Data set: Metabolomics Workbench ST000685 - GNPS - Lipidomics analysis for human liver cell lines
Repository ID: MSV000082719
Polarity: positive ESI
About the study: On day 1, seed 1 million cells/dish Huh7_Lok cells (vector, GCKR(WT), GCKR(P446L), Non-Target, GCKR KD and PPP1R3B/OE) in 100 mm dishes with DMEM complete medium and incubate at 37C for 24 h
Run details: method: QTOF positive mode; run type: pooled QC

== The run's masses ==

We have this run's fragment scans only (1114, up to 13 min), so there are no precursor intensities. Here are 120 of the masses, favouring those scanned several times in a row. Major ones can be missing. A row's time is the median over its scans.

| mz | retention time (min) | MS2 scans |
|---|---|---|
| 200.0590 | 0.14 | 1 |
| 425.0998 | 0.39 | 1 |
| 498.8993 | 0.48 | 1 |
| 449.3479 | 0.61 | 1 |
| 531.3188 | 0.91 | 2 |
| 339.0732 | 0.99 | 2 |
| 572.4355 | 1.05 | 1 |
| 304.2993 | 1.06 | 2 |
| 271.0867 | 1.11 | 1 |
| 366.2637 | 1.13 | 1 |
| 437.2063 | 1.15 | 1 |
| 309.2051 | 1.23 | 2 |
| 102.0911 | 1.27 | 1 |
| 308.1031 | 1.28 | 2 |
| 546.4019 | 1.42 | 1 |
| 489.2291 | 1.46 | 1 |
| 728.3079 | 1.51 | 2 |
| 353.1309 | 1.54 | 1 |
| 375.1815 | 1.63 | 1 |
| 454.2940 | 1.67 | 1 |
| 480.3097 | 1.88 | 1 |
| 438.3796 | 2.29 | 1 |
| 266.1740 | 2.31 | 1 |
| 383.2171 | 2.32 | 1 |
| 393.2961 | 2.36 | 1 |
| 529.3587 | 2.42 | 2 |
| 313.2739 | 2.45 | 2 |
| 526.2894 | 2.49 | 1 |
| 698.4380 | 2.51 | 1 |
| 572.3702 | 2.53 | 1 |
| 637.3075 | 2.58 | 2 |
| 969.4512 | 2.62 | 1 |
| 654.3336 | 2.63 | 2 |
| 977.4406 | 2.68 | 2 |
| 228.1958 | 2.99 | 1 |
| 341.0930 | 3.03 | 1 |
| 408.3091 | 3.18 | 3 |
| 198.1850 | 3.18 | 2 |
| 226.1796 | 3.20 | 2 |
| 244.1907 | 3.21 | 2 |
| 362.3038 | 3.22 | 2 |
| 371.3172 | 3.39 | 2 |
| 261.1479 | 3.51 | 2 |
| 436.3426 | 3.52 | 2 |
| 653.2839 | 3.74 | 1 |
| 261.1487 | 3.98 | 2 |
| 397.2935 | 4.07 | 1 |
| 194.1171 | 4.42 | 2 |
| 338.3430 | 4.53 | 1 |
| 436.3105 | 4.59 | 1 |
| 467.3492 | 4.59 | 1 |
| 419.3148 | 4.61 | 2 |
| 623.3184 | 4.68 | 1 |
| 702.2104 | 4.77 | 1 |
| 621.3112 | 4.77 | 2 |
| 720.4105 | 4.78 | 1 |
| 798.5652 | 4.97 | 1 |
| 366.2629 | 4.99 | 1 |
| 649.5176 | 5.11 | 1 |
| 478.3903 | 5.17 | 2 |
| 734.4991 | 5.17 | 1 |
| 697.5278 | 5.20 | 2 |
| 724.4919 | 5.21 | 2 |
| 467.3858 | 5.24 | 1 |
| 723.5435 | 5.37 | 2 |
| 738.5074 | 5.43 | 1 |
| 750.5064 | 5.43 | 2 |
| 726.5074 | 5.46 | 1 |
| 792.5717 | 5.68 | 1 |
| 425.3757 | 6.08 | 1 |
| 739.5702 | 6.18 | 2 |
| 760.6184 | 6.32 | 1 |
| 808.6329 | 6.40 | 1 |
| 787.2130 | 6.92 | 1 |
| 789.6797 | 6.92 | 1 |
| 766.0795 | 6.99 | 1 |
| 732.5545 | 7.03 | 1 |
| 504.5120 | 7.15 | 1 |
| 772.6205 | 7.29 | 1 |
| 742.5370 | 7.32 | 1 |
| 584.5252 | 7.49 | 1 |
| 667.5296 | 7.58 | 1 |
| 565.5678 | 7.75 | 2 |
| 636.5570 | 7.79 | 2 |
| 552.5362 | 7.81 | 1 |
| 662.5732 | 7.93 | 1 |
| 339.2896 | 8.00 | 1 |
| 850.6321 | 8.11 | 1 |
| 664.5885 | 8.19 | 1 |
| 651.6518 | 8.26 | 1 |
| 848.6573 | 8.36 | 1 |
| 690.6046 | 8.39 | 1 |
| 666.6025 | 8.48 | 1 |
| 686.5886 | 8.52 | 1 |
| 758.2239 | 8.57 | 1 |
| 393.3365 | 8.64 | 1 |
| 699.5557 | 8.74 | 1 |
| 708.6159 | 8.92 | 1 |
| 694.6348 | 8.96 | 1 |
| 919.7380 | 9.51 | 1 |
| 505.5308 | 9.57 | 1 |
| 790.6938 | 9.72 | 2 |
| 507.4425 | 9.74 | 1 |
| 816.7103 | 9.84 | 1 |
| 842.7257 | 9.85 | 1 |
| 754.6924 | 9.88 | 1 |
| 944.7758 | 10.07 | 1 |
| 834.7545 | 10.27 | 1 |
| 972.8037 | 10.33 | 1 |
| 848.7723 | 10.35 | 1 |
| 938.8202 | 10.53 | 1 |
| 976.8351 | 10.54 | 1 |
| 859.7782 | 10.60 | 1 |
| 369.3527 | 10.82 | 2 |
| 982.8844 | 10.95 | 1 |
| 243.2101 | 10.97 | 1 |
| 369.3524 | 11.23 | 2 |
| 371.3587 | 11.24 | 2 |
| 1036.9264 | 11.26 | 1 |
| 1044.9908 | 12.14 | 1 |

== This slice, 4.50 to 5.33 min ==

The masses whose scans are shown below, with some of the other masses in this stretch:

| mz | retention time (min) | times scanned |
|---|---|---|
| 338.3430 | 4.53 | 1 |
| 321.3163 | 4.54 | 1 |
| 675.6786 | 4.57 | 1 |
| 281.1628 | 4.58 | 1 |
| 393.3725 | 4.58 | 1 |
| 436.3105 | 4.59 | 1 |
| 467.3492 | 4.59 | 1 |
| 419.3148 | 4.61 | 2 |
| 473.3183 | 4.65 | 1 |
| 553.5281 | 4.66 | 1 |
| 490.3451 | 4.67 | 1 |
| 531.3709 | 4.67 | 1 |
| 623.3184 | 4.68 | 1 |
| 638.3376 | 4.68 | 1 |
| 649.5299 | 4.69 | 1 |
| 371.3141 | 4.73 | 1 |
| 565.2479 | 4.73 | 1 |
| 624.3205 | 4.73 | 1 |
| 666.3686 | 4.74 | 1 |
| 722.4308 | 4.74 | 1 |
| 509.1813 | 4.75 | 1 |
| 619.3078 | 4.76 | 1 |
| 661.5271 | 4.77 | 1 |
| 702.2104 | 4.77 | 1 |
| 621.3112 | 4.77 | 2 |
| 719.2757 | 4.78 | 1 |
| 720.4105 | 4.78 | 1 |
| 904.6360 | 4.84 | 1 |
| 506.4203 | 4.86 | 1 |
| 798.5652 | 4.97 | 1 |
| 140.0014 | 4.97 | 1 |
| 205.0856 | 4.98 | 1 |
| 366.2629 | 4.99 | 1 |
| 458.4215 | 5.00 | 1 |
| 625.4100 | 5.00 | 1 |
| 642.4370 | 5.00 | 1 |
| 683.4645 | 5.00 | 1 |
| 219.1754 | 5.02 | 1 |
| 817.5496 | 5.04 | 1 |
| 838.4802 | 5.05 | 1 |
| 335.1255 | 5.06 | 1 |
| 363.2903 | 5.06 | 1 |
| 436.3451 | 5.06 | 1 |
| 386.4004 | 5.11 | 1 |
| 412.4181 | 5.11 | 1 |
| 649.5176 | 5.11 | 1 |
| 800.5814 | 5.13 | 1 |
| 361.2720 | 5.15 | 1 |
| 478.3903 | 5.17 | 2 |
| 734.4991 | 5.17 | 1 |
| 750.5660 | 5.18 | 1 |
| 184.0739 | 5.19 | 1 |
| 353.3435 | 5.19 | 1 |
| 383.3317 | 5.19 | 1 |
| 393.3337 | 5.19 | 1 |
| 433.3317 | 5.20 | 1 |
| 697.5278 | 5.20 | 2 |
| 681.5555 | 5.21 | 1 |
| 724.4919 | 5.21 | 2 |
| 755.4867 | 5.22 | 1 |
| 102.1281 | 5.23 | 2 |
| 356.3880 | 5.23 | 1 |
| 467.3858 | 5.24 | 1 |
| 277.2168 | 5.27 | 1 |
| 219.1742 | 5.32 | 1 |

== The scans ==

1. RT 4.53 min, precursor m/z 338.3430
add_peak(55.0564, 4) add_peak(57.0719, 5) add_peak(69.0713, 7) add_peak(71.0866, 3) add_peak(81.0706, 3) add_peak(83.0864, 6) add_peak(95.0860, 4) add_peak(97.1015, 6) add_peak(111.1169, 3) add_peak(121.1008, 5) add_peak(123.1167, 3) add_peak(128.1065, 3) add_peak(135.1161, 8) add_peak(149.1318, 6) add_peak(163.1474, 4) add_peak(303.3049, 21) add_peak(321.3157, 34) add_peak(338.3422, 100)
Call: Ion formula C22H44NO+; adduct and structure open. (p = 1.00). Likely class: Fatty Acyls.
Peak assignments: 81.0706 = C6H9+; 95.0860 = C7H11+; 97.1015 = C7H13+; 111.1169 = C8H15+; 121.1008 = C9H13+; 123.1167 = C9H15+; 128.1065 = C7H14NO+; 135.1161 = C10H15+; 149.1318 = C11H17+; 163.1474 = C12H19+; 303.3049 = C22H39+; 321.3157 = C22H41O+; 338.3422 = C22H44NO+ (precursor)

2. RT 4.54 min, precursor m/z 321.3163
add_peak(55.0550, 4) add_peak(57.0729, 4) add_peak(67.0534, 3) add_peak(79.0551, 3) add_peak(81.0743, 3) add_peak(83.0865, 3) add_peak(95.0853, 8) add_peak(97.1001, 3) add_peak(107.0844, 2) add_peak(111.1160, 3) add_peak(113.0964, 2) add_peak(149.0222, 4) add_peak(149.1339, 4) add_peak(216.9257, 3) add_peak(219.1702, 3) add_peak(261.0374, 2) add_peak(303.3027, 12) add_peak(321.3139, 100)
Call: Ion formula C22H41O+; adduct and structure open. (p = 0.95).
Peak assignments: 55.0550 = C4H7+; 67.0534 = C5H7+; 79.0551 = C6H7+; 95.0853 = C7H11+; 97.1001 = C7H13+; 111.1160 = C8H15+; 113.0964 = C7H13O+; 303.3027 = C22H39+; 321.3139 = C22H41O+ (precursor)

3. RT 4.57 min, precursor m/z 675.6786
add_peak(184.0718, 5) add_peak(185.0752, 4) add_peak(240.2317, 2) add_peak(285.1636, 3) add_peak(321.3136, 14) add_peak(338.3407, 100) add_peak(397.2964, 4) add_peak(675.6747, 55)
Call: Ion formula C44H87N2O2+; adduct and structure open. (p = 0.98).
Peak assignments: 321.3136 = C22H41O+; 338.3407 = C22H44NO+; 675.6747 = C44H87N2O2+ (precursor)

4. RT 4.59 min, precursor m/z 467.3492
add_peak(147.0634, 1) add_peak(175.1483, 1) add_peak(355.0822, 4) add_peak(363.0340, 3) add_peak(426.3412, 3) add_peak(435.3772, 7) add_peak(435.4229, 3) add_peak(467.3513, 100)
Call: Best ion formula, uncertain: C29H48NaO3+. Another ion of the same compound would help confirm this.

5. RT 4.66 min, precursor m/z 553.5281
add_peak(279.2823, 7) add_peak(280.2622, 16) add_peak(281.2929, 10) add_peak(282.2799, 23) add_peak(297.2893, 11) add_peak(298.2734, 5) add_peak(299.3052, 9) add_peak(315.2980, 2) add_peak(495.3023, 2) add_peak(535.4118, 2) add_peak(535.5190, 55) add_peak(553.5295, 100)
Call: Ion C34H69N2O3+, likely [M+H]+ of C34H68N2O3; structure open. (p = 0.96). Likely class: Fatty Acyls.
Structure candidates for C34H68N2O3 [M+H]+, most likely first: CCCCCCCCCCCCCCCC(=O)NCCNC(=O)CCCCCCCCCCCCCCCO (in silico) (0.13); CCCCCCCCCCCCCCCC(=O)NCCNC(=O)CC(O)CCCCCCCCCCCCC (in silico) (0.04); none of these (0.83)
Peak assignments: 280.2622 = C18H34NO+; 282.2799 = C18H36NO+; 297.2893 = C18H37N2O+; 298.2734 = C18H36NO2+; 299.3052 = C18H39N2O+; 535.5190 = C34H67N2O2+; 553.5295 = C34H69N2O3+ (precursor)

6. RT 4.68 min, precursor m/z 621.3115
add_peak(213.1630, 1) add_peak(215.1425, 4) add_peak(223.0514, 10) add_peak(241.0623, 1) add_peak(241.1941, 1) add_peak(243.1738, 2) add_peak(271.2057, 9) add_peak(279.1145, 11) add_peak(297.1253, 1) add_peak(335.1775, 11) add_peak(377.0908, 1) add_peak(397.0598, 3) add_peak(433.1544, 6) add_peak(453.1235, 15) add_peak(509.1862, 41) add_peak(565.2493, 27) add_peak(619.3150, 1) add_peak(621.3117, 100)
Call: Ion C33H51O7P2+, likely [M+H]+ of C33H50O7P2; structure open. (p = 0.95). Likely class: Benzene and substituted derivatives.
Peak assignments: 215.1425 = C15H19O+; 223.0514 = C11H12O3P+; 271.2057 = C19H27O+; 279.1145 = C15H20O3P+; 397.0598 = C17H19O7P2+; 433.1544 = C19H31O7P2+; 453.1235 = C21H27O7P2+; 509.1862 = C25H35O7P2+; 565.2493 = C29H43O7P2+; 621.3117 = C33H51O7P2+ (precursor)

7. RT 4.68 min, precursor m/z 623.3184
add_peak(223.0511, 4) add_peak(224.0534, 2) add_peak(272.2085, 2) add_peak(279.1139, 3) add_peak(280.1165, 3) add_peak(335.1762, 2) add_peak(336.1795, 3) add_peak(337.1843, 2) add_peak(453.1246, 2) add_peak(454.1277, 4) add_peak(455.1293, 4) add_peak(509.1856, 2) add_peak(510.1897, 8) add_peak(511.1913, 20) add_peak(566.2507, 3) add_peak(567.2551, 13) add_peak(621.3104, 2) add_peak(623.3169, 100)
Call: Best ion formula, uncertain: C33H51O7P2+. What was isolated is the M+2 isotope of that ion.

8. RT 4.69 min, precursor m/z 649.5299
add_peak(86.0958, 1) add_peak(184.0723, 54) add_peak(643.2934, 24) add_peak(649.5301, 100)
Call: Ion C35H74N2O6P+, likely [M+H]+ of C35H73N2O6P; structure open. This scan alone may not settle the call. (p = 0.83).
Peak assignments: 184.0723 = C5H15NO4P+; 649.5301 = C35H74N2O6P+ (precursor)

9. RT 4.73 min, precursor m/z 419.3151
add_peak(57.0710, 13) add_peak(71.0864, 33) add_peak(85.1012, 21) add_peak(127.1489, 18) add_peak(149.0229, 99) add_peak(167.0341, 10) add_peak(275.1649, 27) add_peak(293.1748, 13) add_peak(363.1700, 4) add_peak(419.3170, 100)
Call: [M+H]+ of C26H42O4; probably Diisononyl phthalate, CC(C)CCCCCCOC(=O)c1ccccc1C(=O)OCCCCCCC(C)C or a near isomer. (p = 0.76). Likely class: Benzene and substituted derivatives.
Peak assignments: 71.0864 = C5H11+; 85.1012 = C6H13+; 127.1489 = C9H19+; 149.0229 = C8H5O3+; 167.0341 = C8H7O4+; 275.1649 = C17H23O3+; 293.1748 = C17H25O4+; 419.3170 = C26H43O4+ (precursor)

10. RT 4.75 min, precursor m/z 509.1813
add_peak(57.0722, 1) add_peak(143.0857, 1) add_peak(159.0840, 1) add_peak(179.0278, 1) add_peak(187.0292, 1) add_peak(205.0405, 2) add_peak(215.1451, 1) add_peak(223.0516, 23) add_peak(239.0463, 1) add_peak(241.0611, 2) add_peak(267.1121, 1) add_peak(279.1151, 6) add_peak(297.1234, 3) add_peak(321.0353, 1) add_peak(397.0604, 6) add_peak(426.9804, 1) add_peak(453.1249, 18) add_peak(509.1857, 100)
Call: Reads as metal adduct ion. (p = 0.66)

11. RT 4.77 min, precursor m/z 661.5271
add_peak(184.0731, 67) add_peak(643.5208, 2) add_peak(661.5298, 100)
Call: SM 31:1;O2, C36H73N2O6P, [M+H]+; sphingomyelin by its class-specific fragments.
Peak assignments: 184.0731 = C5H15NO4P+; 661.5298 = C36H74N2O6P+ (precursor)

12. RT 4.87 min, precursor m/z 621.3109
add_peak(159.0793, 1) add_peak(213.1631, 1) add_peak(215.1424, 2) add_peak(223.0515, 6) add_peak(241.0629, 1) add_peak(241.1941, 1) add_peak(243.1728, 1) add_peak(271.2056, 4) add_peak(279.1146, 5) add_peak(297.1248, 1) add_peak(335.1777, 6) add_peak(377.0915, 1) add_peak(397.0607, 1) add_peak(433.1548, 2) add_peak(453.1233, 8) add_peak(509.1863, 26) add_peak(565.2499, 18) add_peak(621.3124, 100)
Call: Ion C33H51O7P2+, likely [M+H]+ of C33H50O7P2; structure open. (p = 0.94). Likely class: Benzene and substituted derivatives.
Peak assignments: 215.1424 = C15H19O+; 223.0515 = C11H12O3P+; 271.2056 = C19H27O+; 279.1146 = C15H20O3P+; 397.0607 = C17H19O7P2+; 433.1548 = C19H31O7P2+; 453.1233 = C21H27O7P2+; 509.1863 = C25H35O7P2+; 565.2499 = C29H43O7P2+; 621.3124 = C33H51O7P2+ (precursor)

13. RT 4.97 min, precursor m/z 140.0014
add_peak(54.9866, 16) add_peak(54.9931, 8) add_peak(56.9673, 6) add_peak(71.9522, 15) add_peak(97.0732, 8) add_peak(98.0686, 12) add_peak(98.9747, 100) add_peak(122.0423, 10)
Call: Reads as inorganic or metal-containing ion. (p = 0.80)

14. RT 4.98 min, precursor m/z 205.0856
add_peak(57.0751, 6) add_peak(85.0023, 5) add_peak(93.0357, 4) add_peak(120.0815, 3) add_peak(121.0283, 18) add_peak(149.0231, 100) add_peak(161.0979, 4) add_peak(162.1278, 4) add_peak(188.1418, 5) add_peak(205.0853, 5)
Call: [M+H-H2O]+ of C12H14O4; probably Monobutyl phthalate, CCCCOC(=O)c1ccccc1C(=O)O or a near isomer. (p = 0.79). Likely class: Benzene and substituted derivatives.
Structure candidates for C12H14O4 [M+H-H2O]+, most likely first: Monobutyl phthalate, CCCCOC(=O)c1ccccc1C(=O)O (0.38); none of these (0.62)
Peak assignments: 121.0283 = C7H5O2+; 149.0231 = C8H5O3+; 205.0853 = C12H13O3+ (precursor)

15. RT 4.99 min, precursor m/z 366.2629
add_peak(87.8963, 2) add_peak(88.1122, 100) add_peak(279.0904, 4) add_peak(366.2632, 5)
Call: Best ion formula, uncertain: C21H36NO4+. This scan alone may not settle the call. (p = 0.64).
Peak assignments: 88.1122 = C5H14N+; 366.2632 = C21H36NO4+ (precursor)

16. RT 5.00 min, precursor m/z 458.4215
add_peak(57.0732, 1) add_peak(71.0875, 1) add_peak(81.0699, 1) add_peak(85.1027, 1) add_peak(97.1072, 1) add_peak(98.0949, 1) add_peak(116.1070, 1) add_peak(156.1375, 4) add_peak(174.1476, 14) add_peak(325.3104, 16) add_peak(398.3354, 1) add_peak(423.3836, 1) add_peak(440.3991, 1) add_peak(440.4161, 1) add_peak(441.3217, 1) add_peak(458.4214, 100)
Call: Ion C27H56NO4+, likely [M+H]+ of C27H55NO4; structure open. (p = 0.93). Likely class: Fatty Acyls.
Structure candidates for C27H55NO4 [M+H]+, most likely first: CCCCCCCCCCCCCCCCCC(=O)OC(C)CN(CC(C)O)CC(C)O (in silico) (0.10); none of these (0.90)
Peak assignments: 116.1070 = C6H14NO+; 156.1375 = C9H18NO+; 174.1476 = C9H20NO2+; 325.3104 = C21H41O2+; 423.3836 = C27H51O3+; 458.4214 = C27H56NO4+ (precursor)

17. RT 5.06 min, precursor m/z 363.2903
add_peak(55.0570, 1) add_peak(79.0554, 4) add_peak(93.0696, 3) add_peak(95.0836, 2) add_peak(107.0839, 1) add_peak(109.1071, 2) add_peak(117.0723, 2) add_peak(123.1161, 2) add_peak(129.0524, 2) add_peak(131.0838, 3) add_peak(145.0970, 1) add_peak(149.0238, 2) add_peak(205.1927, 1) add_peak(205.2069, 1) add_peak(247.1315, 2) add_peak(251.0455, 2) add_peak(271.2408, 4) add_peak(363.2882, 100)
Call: Small ions: 145.0970 C6H13N2O2+, 123.1161 C9H15+, 93.0696 C7H9+. No formula scored well. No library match.

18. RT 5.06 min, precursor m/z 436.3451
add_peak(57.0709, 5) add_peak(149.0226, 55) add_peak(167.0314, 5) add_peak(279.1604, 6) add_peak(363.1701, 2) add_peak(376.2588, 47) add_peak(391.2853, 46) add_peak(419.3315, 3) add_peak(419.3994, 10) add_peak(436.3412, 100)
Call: Ion C26H46NO4+, likely [M+NH4]+ of C26H42O4; structure open. This scan alone may not settle the call. (p = 0.75).
Peak assignments: 149.0226 = C8H5O3+; 279.1604 = C16H23O4+; 376.2588 = C23H36O4+•; 391.2853 = C24H39O4+; 436.3412 = C26H46NO4+ (precursor)

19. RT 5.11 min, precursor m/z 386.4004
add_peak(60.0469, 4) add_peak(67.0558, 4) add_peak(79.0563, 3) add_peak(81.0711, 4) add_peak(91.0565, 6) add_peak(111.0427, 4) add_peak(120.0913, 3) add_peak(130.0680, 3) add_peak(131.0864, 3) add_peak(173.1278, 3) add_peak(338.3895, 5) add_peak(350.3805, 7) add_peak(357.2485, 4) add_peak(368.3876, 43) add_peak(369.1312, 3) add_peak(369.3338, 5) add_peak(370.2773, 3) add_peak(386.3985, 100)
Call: Ion C24H52NO2+, likely [M+H]+ of C24H51NO2; structure open. (p = 0.92).
Peak assignments: 368.3876 = C24H50NO+; 386.3985 = C24H52NO2+ (precursor)

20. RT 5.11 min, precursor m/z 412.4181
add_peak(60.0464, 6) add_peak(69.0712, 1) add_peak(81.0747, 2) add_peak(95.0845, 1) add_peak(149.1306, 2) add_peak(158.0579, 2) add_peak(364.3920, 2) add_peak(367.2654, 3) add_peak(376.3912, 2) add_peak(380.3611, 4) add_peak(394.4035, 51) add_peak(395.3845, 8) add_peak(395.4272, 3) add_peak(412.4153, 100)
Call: Tentative formulas, best first: C26H54NO2+ 0.74. If right, neutral C26H53NO2, [M+H]+. If C26H54NO2+: assigned product ions: 394.4035 C26H52NO+, 364.3920 C25H50N+. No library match.

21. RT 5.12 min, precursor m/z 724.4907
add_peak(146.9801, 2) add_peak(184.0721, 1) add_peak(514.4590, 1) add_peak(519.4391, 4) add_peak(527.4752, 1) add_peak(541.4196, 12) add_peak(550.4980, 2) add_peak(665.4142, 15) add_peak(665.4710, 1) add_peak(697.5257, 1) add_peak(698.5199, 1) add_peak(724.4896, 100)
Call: Ion C38H72NNaO8P+, likely [M+Na]+ of C38H72NO8P; structure open. (p = 0.99). Likely class: Glycerophospholipids.
Peak assignments: 665.4142 = C35H63NaO8P+; 724.4896 = C38H72NNaO8P+ (precursor)

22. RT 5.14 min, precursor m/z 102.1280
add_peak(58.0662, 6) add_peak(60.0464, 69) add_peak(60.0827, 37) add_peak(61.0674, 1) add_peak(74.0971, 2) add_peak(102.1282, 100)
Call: Best ion formula, uncertain: C6H16N+.

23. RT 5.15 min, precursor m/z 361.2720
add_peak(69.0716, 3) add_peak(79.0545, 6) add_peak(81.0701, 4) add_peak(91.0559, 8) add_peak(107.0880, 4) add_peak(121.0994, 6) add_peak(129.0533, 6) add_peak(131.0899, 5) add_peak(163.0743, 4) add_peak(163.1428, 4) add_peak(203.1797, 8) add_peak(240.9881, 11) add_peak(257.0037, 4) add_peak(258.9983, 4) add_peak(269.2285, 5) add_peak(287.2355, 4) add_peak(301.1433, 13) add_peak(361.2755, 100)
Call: Best ion formula, uncertain: C23H37O3+. This scan alone may not settle the call.

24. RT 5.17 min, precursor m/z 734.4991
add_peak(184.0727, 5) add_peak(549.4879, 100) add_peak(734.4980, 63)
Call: PS 32:1, C38H72NO10P, [M+H]+; phosphatidylserine by its class-specific fragments.
Peak assignments: 549.4879 = C35H65O4+; 734.4980 = C38H73NO10P+ (precursor)

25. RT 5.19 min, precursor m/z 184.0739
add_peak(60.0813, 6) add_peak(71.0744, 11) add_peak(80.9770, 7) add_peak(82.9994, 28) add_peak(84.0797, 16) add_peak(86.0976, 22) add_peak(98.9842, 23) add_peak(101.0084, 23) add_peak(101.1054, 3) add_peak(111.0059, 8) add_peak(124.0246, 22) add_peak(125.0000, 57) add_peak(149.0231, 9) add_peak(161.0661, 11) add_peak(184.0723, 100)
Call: Ion formula C5H15NO4P+; adduct and structure open. This scan alone may not settle the call.

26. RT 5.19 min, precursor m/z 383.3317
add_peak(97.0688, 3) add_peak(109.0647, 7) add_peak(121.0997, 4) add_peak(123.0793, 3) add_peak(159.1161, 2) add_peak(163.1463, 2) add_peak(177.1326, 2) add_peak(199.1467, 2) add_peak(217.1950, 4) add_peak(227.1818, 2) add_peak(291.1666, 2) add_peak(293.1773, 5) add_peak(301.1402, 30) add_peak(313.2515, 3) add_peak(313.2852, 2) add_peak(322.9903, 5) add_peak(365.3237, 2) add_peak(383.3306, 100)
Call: Best ion formula, uncertain: C27H43O+.

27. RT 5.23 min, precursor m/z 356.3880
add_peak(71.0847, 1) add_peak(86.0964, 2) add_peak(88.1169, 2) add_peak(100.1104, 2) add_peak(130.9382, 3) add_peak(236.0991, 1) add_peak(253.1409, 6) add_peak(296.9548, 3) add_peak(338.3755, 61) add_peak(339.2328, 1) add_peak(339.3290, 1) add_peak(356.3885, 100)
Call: Best ion formula, uncertain: C23H50NO+. This spectrum alone may not be enough to confirm it.

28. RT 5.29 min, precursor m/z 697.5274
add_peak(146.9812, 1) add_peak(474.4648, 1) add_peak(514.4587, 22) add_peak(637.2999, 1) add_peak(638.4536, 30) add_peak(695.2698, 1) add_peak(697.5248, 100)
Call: [M+Na]+ of SM 32:1;O2, C37H75N2O6P. (p = 0.96).
Peak assignments: 638.4536 = C34H66NNaO6P+; 697.5248 = C37H75N2NaO6P+ (precursor)

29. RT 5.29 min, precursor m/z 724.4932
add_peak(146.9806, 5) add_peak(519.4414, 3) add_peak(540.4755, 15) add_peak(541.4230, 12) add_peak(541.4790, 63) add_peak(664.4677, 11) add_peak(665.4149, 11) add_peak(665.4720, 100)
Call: Best ion formula, uncertain: C38H72NNaO8P+. (p = 0.69).
Peak assignments: 146.9806 = C2H5NaO4P+; 541.4790 = C33H65O5+; 664.4677 = C36H68NNaO6P+; 665.4149 = C35H63NaO8P+

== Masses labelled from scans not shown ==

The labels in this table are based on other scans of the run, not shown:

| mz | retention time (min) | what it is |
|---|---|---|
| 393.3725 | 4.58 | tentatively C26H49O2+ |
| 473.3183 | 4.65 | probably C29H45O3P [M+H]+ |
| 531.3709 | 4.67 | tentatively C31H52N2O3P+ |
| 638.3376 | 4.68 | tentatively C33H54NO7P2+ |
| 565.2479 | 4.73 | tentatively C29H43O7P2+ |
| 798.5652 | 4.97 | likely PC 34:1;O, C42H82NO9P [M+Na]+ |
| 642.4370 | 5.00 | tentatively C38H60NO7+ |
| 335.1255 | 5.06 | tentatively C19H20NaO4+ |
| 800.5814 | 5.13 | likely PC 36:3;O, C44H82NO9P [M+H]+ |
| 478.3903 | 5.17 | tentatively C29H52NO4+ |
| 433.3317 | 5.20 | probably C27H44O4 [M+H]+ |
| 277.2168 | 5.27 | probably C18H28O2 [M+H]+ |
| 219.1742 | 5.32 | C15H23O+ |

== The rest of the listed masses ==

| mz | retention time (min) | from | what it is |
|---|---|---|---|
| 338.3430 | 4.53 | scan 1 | C22H44NO+ |
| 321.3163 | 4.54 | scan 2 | C22H41O+ |
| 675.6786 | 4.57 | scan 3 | C44H87N2O2+ |
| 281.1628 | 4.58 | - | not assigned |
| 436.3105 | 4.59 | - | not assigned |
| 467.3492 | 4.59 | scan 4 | tentatively C29H48NaO3+ |
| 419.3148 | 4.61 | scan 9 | likely Diisononyl phthalate or an isomer, C26H42O4 [M+H]+, usually a lab contaminant |
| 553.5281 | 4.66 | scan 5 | probably C34H68N2O3 [M+H]+ |
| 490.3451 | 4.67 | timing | probably [M+NH4]+ of the molecule that gives 473.3183 (C29H45O3P) |
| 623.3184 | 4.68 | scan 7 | perhaps an isotope peak of C33H51O7P2+ |
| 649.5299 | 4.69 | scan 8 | probably C35H73N2O6P [M+H]+ |
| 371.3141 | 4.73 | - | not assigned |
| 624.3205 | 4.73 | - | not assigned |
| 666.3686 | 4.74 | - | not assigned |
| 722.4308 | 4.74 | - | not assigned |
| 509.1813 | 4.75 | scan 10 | probably a metal adduct ion |
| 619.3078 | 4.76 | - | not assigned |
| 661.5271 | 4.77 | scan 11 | SM 31:1;O2, C36H73N2O6P [M+H]+ |
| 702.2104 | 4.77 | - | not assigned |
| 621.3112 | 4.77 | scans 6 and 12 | probably C33H50O7P2 [M+H]+ |
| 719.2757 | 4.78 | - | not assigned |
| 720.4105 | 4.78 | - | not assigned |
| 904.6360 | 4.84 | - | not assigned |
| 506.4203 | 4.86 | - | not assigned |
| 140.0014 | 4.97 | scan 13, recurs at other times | probably an inorganic or metal-containing ion (perhaps background, or a peak's tail) |
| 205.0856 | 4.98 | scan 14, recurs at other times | likely Monobutyl phthalate or an isomer, C12H14O4 [M+H-H2O]+, usually a lab contaminant (perhaps background, or a peak's tail) |
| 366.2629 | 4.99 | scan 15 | tentatively C21H36NO4+ |
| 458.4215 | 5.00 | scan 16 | probably C27H55NO4 [M+H]+ |
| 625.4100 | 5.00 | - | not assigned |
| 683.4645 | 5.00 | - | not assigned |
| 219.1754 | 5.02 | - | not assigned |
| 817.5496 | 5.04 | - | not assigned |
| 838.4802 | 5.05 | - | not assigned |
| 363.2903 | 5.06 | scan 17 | not assigned |
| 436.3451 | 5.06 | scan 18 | probably C26H42O4 [M+NH4]+ |
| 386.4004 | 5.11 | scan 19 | probably C24H51NO2 [M+H]+ |
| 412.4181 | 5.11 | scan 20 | not assigned |
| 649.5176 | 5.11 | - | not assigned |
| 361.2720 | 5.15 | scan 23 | tentatively C23H37O3+ |
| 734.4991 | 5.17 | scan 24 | PS 32:1, C38H72NO10P [M+H]+ |
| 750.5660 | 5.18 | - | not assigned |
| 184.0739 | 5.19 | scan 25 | probably C5H15NO4P+ |
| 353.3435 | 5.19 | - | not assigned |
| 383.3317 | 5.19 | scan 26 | tentatively C27H43O+ |
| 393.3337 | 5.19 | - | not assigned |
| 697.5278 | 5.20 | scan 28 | SM 32:1;O2, C37H75N2O6P [M+Na]+ |
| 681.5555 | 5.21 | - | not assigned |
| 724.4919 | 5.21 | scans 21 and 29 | probably C38H72NO8P [M+Na]+ |
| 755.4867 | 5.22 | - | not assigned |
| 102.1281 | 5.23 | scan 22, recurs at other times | tentatively C6H16N+ (perhaps background, or a peak's tail) |
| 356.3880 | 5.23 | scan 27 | tentatively C23H50NO+ |
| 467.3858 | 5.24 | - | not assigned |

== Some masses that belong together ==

- At 4.65 min, 2 masses probably come from one molecule, C29H45O3P: 473.3183 [M+H]+ and 490.3451 [M+NH4]+.